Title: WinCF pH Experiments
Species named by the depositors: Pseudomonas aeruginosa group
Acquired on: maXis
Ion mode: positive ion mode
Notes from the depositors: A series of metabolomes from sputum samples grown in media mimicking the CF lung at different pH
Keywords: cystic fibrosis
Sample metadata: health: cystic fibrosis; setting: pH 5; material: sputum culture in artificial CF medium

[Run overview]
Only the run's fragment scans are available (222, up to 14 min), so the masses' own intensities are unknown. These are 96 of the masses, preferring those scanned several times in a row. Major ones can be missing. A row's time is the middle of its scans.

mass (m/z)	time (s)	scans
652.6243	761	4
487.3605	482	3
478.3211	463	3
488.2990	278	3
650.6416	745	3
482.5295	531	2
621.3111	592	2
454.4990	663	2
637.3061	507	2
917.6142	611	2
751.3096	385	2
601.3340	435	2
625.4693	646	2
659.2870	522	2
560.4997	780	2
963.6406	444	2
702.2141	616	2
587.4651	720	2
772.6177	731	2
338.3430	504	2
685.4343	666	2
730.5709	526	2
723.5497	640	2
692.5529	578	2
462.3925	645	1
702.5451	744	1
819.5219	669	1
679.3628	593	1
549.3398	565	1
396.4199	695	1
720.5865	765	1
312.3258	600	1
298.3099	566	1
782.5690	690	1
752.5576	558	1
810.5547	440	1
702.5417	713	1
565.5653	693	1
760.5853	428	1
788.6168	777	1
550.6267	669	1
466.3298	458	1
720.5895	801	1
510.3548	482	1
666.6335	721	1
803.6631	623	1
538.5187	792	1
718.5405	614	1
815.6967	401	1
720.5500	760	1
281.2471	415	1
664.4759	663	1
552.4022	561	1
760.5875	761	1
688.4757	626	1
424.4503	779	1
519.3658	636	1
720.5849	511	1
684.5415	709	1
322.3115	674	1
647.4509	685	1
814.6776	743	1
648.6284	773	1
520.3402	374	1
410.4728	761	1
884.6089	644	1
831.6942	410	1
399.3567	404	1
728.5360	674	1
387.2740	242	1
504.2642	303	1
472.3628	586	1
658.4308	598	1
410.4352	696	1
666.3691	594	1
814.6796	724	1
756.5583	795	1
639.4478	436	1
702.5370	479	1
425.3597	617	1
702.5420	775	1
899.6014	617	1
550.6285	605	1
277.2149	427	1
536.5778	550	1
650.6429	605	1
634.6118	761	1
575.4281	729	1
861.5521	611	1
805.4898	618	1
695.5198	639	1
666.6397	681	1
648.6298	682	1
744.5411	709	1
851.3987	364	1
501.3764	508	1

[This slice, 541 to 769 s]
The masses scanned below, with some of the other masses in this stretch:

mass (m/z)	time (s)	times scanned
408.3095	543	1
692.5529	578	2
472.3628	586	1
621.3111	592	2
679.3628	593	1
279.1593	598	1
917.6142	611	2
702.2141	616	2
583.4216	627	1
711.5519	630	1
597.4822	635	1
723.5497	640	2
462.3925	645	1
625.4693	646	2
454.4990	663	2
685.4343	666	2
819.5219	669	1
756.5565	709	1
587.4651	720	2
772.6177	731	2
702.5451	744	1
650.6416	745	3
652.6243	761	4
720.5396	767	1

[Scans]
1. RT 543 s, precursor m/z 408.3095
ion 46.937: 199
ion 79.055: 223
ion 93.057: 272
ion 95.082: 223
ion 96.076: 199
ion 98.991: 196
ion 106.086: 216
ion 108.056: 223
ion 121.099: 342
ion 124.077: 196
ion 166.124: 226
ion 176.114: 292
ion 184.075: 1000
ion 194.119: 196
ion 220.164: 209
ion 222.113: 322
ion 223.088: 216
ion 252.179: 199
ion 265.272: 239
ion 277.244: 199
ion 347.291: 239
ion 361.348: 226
Fragments with one fitting formula: 106.086 C4H12NO2+. No formula scored well. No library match.

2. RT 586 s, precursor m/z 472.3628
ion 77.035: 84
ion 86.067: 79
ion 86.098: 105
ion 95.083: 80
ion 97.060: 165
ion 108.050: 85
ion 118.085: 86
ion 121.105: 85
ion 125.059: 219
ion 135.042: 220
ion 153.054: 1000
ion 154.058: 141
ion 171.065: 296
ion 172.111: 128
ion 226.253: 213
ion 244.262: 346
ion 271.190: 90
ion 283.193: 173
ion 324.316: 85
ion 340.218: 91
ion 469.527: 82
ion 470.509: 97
Ion formula probably C26H50NO6+. (p = 0.60).
Assigned peaks: 271.190 = C15H27O4+; 244.262 = C15H34NO+; 226.253 = C15H32N+; 172.111 = C12H14N+; 171.065 = C8H11O4+; 153.054 = C8H9O3+; 125.059 = C7H9O2+

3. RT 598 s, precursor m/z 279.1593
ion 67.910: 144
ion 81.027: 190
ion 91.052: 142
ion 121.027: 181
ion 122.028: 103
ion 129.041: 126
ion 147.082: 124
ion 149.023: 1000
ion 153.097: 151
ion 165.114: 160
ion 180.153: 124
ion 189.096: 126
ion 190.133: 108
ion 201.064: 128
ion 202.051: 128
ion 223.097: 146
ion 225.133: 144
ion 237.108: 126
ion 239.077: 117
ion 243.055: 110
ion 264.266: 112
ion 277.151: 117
C16H23O4+; most likely C16H22O4 as [M+H]+. No structure assigned. Much of the strong signal is not assigned to this ion.

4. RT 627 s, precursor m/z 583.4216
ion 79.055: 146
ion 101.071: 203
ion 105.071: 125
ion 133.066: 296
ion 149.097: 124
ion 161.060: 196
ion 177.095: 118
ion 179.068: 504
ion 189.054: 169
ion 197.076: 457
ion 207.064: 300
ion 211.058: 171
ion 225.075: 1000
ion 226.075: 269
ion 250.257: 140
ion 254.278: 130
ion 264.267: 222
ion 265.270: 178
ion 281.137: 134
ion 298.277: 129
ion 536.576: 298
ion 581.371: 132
Fragments with one fitting formula: 149.097 C10H13O+, 101.071 C4H9N2O+, 79.055 C6H7+. No formula scored well. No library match.

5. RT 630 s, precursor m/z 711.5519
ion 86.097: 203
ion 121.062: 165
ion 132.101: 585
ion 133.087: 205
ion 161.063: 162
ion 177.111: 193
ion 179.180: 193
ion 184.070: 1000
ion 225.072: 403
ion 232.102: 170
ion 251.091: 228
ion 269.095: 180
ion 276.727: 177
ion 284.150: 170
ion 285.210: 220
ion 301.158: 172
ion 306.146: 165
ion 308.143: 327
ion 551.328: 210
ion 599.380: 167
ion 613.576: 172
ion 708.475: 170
Losses from the precursor: H3PO4 to 613.576. Fragments with one fitting formula: 86.097 C5H12N+. No formula scored well. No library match.

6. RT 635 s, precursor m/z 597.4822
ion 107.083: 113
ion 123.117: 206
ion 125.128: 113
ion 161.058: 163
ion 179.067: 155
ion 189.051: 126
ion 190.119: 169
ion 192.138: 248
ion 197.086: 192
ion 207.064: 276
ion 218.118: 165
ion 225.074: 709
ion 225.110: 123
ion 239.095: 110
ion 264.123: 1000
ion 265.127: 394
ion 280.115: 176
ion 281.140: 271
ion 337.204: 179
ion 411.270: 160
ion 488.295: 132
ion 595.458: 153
Fragments with one fitting formula: 123.117 C9H15+. No formula scored well. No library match.

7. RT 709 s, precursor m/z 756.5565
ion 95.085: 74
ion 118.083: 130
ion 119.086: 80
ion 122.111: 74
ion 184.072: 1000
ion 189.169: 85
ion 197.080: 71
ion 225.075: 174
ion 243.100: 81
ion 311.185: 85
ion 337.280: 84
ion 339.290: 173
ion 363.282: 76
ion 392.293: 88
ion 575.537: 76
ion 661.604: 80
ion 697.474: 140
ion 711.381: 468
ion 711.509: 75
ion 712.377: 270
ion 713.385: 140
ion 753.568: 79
Ion formula probably C42H79NO8P+. (p = 0.75). Class: Glycerophospholipids.
Assigned peaks: 575.537 = C38H71O3+ (C4H8NO5P lost); 339.290 = C21H39O3+; 311.185 = C17H27O5+; 225.075 = C11H13O5+; 197.080 = C10H13O4+; 119.086 = C9H11+; 95.085 = C7H11+

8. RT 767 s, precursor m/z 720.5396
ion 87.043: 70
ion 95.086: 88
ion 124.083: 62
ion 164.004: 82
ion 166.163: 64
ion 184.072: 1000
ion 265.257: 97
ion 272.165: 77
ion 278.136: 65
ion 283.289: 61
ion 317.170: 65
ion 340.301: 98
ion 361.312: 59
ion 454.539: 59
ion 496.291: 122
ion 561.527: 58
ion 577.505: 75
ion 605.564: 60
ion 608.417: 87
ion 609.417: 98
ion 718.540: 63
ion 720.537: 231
Fragments with one fitting formula: 95.086 C7H11+, 87.043 C4H7O2+. No formula scored well. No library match.

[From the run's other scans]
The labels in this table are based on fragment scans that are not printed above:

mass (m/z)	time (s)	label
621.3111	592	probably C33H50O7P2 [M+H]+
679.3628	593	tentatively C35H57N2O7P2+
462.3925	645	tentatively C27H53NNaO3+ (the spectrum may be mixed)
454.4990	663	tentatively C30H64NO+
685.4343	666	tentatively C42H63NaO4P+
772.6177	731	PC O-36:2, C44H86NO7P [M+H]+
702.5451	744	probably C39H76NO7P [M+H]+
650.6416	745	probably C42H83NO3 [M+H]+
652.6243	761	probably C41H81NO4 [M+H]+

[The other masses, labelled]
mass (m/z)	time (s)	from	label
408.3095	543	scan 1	unassigned
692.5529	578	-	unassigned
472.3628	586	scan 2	tentatively C26H50NO6+
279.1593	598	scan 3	probably C16H22O4 [M+H]+ (the spectrum may be mixed)
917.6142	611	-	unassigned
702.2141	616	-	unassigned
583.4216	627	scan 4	unassigned
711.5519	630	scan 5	unassigned
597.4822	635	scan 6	unassigned
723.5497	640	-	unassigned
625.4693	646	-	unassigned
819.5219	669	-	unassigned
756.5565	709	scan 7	tentatively C42H79NO8P+
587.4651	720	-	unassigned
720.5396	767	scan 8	unassigned